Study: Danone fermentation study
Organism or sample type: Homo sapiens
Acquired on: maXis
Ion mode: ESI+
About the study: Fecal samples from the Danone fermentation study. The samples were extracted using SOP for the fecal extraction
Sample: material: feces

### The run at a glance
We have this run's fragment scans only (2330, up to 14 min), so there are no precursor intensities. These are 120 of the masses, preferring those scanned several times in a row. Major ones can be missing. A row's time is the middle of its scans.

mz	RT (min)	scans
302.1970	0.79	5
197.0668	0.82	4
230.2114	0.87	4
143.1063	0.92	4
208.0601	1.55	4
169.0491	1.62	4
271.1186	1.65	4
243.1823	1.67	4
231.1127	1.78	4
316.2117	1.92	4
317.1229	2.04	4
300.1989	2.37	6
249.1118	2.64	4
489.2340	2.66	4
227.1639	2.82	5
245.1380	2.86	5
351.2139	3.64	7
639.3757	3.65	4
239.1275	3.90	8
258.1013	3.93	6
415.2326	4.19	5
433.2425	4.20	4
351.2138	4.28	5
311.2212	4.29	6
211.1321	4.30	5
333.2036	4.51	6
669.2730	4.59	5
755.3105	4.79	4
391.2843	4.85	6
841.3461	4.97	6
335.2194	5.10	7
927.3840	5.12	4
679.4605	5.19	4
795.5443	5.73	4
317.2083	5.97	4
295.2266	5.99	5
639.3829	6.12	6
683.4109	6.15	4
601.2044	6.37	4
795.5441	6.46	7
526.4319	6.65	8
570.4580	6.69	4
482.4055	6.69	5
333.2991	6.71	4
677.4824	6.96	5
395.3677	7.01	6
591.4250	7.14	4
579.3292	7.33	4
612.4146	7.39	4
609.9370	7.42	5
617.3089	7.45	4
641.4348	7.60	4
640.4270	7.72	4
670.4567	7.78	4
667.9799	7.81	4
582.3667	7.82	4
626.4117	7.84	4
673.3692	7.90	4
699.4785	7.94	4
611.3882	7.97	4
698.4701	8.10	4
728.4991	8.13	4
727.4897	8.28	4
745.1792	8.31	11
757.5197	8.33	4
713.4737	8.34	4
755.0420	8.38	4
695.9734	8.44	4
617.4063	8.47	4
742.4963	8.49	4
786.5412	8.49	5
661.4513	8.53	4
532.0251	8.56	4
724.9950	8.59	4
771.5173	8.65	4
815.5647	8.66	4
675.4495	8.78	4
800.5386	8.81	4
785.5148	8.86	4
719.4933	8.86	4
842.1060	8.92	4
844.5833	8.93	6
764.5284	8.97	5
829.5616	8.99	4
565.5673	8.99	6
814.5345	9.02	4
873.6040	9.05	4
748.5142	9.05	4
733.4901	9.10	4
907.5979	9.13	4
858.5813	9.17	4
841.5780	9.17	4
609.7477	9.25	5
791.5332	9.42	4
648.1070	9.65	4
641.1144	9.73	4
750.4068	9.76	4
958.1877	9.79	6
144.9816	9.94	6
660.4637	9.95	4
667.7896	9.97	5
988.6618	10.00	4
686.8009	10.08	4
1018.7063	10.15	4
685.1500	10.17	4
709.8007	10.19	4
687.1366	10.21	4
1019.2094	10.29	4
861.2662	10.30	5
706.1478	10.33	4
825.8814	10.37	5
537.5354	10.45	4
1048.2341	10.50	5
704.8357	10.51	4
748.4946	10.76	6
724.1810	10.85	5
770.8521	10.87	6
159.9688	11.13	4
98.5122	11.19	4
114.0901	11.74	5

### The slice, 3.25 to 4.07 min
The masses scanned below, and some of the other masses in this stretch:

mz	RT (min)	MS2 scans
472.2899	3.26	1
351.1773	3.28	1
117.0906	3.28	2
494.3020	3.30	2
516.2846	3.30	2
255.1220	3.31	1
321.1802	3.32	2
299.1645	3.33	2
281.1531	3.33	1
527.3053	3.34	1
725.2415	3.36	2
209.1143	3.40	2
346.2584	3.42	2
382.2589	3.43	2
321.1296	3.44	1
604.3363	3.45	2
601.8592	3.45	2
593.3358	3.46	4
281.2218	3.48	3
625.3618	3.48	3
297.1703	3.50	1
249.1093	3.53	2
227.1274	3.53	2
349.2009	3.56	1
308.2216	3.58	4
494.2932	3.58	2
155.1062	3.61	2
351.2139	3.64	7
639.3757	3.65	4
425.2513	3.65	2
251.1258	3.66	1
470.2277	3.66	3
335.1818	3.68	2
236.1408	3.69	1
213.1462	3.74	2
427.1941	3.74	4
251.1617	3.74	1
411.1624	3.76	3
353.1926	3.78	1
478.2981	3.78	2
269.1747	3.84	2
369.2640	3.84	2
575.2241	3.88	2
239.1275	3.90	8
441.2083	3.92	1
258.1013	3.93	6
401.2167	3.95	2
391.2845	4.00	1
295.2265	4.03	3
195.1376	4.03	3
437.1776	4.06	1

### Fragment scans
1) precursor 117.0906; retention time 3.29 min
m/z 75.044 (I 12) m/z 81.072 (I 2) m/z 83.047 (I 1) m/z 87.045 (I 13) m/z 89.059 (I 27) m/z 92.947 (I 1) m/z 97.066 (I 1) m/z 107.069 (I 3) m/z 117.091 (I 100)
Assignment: C6H13O2+; most likely C6H12O2 as [M+H]+. No structure assigned. Class: Fatty Acyls.
Candidates for C6H12O2 [M+H]+, with the chance of each:
0.37 hexanoate, CCCCCC(=O)O
0.07 4-Methylvaleric acid, CC(C)CCC(=O)O
0.04 2-Methylvaleric Acid, CCCC(C)C(=O)O
0.03 2,2-dimethylbutyric acid, CCC(C)(C)C(=O)O
0.03 2-ethylbutyric acid, CCC(CC)C(=O)O
0.46 none of these
Fragment ions:
75.044 = C3H7O2+ loss of C3H6
87.045 = C4H7O2+ loss of C2H6
89.059 = C4H9O2+ loss of C2H4
117.091 = C6H13O2+ (precursor)

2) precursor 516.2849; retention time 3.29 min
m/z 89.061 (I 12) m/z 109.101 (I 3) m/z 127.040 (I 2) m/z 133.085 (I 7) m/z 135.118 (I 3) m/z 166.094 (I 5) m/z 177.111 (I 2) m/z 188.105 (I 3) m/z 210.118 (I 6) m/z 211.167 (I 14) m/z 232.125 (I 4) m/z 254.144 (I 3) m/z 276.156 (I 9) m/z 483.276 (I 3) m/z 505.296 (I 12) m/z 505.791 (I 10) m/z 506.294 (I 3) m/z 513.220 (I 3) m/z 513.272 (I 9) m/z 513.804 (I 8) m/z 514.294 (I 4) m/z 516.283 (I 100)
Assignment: By mass alone: 127.040 C6H7O3+, 109.101 C8H13+. Formula: undetermined. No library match.

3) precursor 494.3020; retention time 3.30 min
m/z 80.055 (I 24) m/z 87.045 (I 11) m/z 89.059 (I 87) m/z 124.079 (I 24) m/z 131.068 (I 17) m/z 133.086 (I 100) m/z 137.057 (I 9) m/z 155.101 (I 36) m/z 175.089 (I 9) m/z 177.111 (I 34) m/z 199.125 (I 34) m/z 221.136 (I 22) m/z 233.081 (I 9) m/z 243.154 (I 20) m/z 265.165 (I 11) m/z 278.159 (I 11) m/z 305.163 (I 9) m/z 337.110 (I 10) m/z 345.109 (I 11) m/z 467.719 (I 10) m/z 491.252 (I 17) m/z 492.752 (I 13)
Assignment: By mass alone: 133.086 C6H13O3+, 89.059 C4H9O2+, 87.045 C4H7O2+. Formula: undetermined. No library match.

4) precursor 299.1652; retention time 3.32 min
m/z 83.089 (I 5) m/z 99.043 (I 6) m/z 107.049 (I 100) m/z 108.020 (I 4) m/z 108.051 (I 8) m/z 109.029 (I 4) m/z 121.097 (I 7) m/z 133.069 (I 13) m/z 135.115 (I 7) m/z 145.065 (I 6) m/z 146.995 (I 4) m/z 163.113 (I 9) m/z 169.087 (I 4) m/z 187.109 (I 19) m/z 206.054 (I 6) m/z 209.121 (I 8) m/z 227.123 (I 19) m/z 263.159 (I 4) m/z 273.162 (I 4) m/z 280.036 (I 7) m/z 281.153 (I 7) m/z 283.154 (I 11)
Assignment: Best ion formula, uncertain: C19H23O3+.
Fragment ions:
99.043 = C5H7O2+
107.049 = C7H7O+
109.029 = C6H5O2+
145.065 = C10H9O+
169.087 = C9H13O3+
281.153 = C19H21O2+ loss of H2O

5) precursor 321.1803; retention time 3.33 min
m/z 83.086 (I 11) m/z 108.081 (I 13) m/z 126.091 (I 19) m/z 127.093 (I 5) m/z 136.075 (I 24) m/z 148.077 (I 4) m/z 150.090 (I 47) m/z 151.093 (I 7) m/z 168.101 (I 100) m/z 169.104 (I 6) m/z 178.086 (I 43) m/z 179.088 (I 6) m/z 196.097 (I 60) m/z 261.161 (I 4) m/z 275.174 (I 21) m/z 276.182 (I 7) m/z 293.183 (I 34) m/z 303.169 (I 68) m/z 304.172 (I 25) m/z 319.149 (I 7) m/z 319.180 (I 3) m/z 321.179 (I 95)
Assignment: C17H25N2O4+; most likely C17H24N2O4 as [M+H]+. No structure assigned.
Fragment ions:
83.086 = C6H11+
108.081 = C7H10N+
126.091 = C7H12NO+
136.075 = C8H10NO+
150.090 = C9H12NO+
168.101 = C9H14NO2+
178.086 = C10H12NO2+
196.097 = C10H14NO3+
261.161 = C15H21N2O2+ loss of C2H4O2
275.174 = C16H23N2O2+ loss of CH2O2
303.169 = C17H23N2O3+ loss of H2O
321.179 = C17H25N2O4+ (precursor)

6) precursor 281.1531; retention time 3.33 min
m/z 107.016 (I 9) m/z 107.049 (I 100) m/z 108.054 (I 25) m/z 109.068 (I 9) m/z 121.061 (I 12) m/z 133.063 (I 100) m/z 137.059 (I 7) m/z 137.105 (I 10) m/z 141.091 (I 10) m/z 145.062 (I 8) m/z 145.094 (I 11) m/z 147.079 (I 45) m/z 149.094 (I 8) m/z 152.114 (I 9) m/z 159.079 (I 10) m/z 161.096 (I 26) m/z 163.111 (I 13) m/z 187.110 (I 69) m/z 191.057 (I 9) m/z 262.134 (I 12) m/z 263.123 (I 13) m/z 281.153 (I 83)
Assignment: Best ion formula, uncertain: C19H21O2+.

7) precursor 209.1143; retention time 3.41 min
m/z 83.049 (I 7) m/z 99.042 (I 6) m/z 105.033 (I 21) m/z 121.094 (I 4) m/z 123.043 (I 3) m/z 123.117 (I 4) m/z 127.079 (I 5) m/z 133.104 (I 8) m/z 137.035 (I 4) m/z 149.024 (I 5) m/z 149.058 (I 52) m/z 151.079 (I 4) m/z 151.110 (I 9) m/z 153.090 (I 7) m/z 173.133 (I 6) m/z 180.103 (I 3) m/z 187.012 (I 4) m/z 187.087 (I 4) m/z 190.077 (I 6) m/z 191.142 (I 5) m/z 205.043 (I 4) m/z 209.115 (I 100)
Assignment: Best ion formula, uncertain: C10H18NaO3+. This scan alone may not settle the call.
Fragment ions:
83.049 = C5H7O+
99.042 = C3H8NaO2+
123.117 = C9H15+ loss of CH3NaO3
149.058 = C7H10NaO2+ loss of C3H8O
153.090 = C9H13O2+
209.115 = C10H18NaO3+ (precursor)

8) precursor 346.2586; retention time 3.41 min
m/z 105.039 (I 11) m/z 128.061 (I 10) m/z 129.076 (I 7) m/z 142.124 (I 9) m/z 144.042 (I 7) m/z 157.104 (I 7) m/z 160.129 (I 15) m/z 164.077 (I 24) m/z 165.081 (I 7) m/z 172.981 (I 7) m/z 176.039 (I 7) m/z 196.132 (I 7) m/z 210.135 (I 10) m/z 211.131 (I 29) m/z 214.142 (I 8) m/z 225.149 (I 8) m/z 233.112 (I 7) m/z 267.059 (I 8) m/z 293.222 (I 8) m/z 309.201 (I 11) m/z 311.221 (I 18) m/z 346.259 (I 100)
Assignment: Best ion formula, uncertain: C18H36NO5+. This scan alone may not settle the call.

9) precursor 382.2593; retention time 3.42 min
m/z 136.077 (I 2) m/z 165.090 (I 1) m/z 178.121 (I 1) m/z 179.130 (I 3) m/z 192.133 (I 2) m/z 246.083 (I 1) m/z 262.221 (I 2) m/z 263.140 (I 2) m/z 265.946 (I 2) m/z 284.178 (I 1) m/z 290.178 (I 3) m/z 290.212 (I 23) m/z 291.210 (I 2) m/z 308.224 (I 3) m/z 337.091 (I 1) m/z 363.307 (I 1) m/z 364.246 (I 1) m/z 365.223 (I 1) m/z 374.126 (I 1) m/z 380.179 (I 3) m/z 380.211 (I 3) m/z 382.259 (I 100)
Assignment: Best ion formula, uncertain: C21H36NO5+.
Candidates for C21H35NO5 [M+H]+, with the chance of each:
0.38 2,3-dihydroxypropyl 4-(11-hydroxyundecylamino)benzoate, O=C(OCC(O)CO)c1ccc(NCCCCCCCCCCCO)cc1
0.03 CCNc1ccc(OCCCOCCCCOCCCOCC(C)=O)cc1
0.59 none of these
Fragment ions:
165.090 = C10H13O2+
179.130 = C11H17NO+•
290.212 = C18H28NO2+ loss of C3H8O3
364.246 = C21H34NO4+ loss of H2O
382.259 = C21H36NO5+ (precursor)

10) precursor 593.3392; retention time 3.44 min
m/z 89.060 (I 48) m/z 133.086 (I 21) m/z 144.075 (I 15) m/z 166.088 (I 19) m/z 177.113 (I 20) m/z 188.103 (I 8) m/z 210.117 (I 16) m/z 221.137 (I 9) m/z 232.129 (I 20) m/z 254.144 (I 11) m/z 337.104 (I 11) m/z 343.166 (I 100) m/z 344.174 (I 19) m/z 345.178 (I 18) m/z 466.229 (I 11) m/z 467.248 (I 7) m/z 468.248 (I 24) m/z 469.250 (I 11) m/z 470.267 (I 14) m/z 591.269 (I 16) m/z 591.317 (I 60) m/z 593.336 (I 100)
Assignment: By mass alone: 133.086 C6H13O3+, 89.060 C4H9O2+. Formula: undetermined. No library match.

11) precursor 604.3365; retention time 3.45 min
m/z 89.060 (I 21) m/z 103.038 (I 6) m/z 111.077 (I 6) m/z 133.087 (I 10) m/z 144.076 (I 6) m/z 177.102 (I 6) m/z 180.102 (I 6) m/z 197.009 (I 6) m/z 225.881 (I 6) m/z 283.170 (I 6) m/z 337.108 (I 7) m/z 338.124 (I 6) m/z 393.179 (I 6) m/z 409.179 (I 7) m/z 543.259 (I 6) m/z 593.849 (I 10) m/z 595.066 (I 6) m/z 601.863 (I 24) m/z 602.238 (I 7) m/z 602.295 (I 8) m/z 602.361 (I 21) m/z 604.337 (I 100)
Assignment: By mass alone: 144.076 C5H10N3O2+, 103.038 C4H7O3+, 89.060 C4H9O2+. Formula: undetermined. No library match.

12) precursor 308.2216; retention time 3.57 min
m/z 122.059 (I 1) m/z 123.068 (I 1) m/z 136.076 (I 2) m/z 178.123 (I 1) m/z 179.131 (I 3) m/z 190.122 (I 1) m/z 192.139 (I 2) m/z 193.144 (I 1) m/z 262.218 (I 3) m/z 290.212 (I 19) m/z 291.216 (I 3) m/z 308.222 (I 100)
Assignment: C18H30NO3+; most likely C18H29NO3 as [M+H]+. No structure assigned. Class: Pyridines and derivatives.
Fragment ions:
122.059 = C7H8NO+
136.076 = C8H10NO+
179.131 = C11H17NO+•
192.139 = C12H18NO+
262.218 = C17H28NO+ loss of CH2O2
290.212 = C18H28NO2+ loss of H2O
308.222 = C18H30NO3+ (precursor)

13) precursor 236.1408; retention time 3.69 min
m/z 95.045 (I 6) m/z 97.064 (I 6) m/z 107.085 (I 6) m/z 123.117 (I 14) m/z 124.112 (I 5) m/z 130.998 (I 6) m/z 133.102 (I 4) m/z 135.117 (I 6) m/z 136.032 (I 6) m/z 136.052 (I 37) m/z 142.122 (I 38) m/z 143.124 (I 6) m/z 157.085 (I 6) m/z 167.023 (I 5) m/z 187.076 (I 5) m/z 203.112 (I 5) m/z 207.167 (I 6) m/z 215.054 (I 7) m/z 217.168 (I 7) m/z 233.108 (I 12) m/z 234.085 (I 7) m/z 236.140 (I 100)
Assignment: By mass alone: 135.117 C10H15+, 133.102 C10H13+, 124.112 C8H14N+, 123.117 C9H15+, 107.085 C8H11+. Formula: undetermined. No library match.

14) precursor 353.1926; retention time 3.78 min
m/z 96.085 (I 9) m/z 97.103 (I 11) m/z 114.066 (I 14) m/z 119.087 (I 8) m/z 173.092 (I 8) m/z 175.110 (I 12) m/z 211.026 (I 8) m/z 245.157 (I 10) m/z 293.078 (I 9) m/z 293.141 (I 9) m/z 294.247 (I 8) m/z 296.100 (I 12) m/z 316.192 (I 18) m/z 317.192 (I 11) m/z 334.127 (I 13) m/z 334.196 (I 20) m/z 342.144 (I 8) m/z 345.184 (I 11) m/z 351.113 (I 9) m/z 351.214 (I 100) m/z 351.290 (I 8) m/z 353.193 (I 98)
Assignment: Formula: undetermined. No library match.

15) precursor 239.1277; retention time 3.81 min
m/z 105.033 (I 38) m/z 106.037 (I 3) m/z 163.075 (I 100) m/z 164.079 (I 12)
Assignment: C13H19O4+; most likely C13H18O4 as [M+H]+. No structure assigned. Class: Benzene and substituted derivatives.
Fragment ions:
105.033 = C7H5O+
163.075 = C10H11O2+ loss of C3H8O2

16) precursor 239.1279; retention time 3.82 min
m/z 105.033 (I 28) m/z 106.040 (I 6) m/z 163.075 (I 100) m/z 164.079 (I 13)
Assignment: C13H19O4+; most likely C13H18O4 as [M+H]+. No structure assigned. Class: Benzene and substituted derivatives.
Fragment ions:
105.033 = C7H5O+
163.075 = C10H11O2+ loss of C3H8O2

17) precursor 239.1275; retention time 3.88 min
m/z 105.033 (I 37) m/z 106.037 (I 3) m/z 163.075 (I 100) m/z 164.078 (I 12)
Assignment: C13H19O4+; most likely C13H18O4 as [M+H]+. No structure assigned. Class: Benzene and substituted derivatives.
Candidates for C13H18O4 [M+H]+, with the chance of each:
0.19 1-(2-hydroxypropoxy)propan-2-yl benzoate, CC(O)COCC(C)OC(=O)c1ccccc1
0.09 1-(1-hydroxypropan-2-yloxy)propan-2-yl benzoate, CC(CO)OCC(C)OC(=O)c1ccccc1
0.08 2-(2-hydroxypropoxy)propyl benzoate, CC(O)COC(C)COC(=O)c1ccccc1
0.06 3-(3-hydroxypropoxy)propyl benzoate, O=C(OCCCOCCCO)c1ccccc1
0.04 2-(1-hydroxypropan-2-yloxy)propyl benzoate, CC(CO)OC(C)COC(=O)c1ccccc1
0.54 none of these
Fragment ions:
105.033 = C7H5O+
163.075 = C10H11O2+ loss of C3H8O2

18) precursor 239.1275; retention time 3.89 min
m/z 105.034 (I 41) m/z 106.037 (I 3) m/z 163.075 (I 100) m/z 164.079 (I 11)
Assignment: C13H19O4+; most likely C13H18O4 as [M+H]+. No structure assigned. Class: Benzene and substituted derivatives.
Fragment ions:
105.034 = C7H5O+
163.075 = C10H11O2+ loss of C3H8O2

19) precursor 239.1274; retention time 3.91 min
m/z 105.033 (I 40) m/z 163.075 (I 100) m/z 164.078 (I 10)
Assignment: C13H19O4+; most likely C13H18O4 as [M+H]+. No structure assigned. Class: Benzene and substituted derivatives.
Fragment ions:
105.033 = C7H5O+
163.075 = C10H11O2+ loss of C3H8O2

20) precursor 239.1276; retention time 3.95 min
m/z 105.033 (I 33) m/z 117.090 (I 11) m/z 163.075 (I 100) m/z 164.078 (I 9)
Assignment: C13H19O4+; most likely C13H18O4 as [M+H]+. No structure assigned. Class: Benzene and substituted derivatives.
Fragment ions:
105.033 = C7H5O+
117.090 = C6H13O2+
163.075 = C10H11O2+ loss of C3H8O2

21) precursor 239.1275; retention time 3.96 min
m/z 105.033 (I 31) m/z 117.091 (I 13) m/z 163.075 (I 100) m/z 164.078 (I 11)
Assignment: C13H19O4+; most likely C13H18O4 as [M+H]+. No structure assigned. Class: Benzene and substituted derivatives.
Fragment ions:
105.033 = C7H5O+
117.091 = C6H13O2+
163.075 = C10H11O2+ loss of C3H8O2

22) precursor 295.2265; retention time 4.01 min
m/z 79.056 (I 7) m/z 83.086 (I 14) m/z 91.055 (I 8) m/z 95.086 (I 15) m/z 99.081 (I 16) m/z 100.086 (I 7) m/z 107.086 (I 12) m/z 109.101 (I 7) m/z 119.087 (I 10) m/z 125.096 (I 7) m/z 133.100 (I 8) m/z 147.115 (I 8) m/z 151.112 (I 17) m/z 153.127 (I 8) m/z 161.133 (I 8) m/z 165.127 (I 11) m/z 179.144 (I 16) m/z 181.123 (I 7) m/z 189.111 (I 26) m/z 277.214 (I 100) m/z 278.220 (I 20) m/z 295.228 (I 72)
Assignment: The ion is C18H31O3+. Class: Fatty Acyls.
Fragment ions:
83.086 = C6H11+
95.086 = C7H11+
99.081 = C6H11O+
107.086 = C8H11+
109.101 = C8H13+
125.096 = C8H13O+
133.100 = C10H13+
151.112 = C10H15O+
153.127 = C10H17O+
165.127 = C11H17O+
179.144 = C12H19O+
277.214 = C18H29O2+ loss of H2O
295.228 = C18H31O3+ (precursor)

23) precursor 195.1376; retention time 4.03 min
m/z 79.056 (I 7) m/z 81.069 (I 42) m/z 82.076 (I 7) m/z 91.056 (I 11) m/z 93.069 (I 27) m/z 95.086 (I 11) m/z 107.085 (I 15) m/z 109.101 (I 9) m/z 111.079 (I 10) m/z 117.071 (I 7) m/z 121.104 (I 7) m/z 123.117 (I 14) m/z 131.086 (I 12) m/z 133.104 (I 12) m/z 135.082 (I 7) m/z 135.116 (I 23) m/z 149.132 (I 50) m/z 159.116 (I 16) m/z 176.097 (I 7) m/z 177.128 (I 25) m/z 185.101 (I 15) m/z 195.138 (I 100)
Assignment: The ion is C12H19O2+.
Fragment ions:
81.069 = C6H9+
93.069 = C7H9+
95.086 = C7H11+
107.085 = C8H11+ loss of C4H8O2
109.101 = C8H13+ loss of C4H6O2
111.079 = C7H11O+ loss of C5H8O
123.117 = C9H15+ loss of C3H4O2
131.086 = C10H11+
135.116 = C10H15+ loss of C2H4O2
149.132 = C11H17+ loss of CH2O2
159.116 = C12H15+ loss of 2 H2O
177.128 = C12H17O+ loss of H2O
195.138 = C12H19O2+ (precursor)

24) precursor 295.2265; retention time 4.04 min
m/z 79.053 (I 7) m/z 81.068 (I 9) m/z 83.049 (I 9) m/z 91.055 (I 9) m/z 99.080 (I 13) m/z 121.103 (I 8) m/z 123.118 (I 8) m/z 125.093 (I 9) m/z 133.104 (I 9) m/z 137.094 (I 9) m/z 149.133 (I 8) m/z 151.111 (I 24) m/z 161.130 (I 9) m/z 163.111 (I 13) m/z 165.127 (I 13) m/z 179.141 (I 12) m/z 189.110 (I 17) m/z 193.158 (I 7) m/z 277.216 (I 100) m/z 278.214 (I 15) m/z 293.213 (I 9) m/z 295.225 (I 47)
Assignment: The ion is C18H31O3+.
Fragment ions:
79.053 = C6H7+
83.049 = C5H7O+
91.055 = C7H7+
99.080 = C6H11O+
151.111 = C10H15O+
163.111 = C11H15O+
165.127 = C11H17O+
193.158 = C13H21O+
277.216 = C18H29O2+ loss of H2O
295.225 = C18H31O3+ (precursor)

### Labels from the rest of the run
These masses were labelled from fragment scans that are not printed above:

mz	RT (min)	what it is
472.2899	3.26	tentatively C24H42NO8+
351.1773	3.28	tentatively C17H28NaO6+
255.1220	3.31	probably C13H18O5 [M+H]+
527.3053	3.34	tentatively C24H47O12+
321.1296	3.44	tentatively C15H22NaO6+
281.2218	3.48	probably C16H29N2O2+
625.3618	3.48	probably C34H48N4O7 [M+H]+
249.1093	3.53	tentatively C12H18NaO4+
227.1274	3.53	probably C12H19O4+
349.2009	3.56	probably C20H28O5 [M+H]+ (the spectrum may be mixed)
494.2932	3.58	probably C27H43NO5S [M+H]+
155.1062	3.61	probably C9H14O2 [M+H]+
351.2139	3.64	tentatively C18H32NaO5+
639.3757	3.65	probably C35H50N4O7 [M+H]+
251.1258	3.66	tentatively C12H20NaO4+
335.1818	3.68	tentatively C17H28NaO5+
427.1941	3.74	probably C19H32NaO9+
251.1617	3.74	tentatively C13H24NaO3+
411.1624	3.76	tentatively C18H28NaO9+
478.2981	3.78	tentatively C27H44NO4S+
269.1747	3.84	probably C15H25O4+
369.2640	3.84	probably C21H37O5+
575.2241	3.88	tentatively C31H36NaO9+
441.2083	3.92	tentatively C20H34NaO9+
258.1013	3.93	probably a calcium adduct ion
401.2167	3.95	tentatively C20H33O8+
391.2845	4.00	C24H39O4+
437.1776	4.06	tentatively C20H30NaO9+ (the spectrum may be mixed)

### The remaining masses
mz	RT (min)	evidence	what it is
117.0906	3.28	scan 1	probably C6H12O2 [M+H]+
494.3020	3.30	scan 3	not assigned
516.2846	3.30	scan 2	not assigned
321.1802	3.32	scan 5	probably C17H24N2O4 [M+H]+
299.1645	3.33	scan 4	tentatively C19H23O3+
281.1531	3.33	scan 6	tentatively C19H21O2+
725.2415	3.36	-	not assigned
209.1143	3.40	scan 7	tentatively C10H18NaO3+
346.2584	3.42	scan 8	tentatively C18H36NO5+
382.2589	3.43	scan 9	tentatively C21H36NO5+
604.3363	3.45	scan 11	not assigned
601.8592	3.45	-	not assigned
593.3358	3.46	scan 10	not assigned
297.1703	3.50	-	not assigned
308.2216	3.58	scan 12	probably C18H29NO3 [M+H]+
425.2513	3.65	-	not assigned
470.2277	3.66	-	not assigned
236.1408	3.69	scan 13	not assigned
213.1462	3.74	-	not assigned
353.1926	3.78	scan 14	not assigned
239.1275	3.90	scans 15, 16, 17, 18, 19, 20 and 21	probably C13H18O4 [M+H]+
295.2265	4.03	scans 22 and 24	C18H31O3+
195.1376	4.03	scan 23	C12H19O2+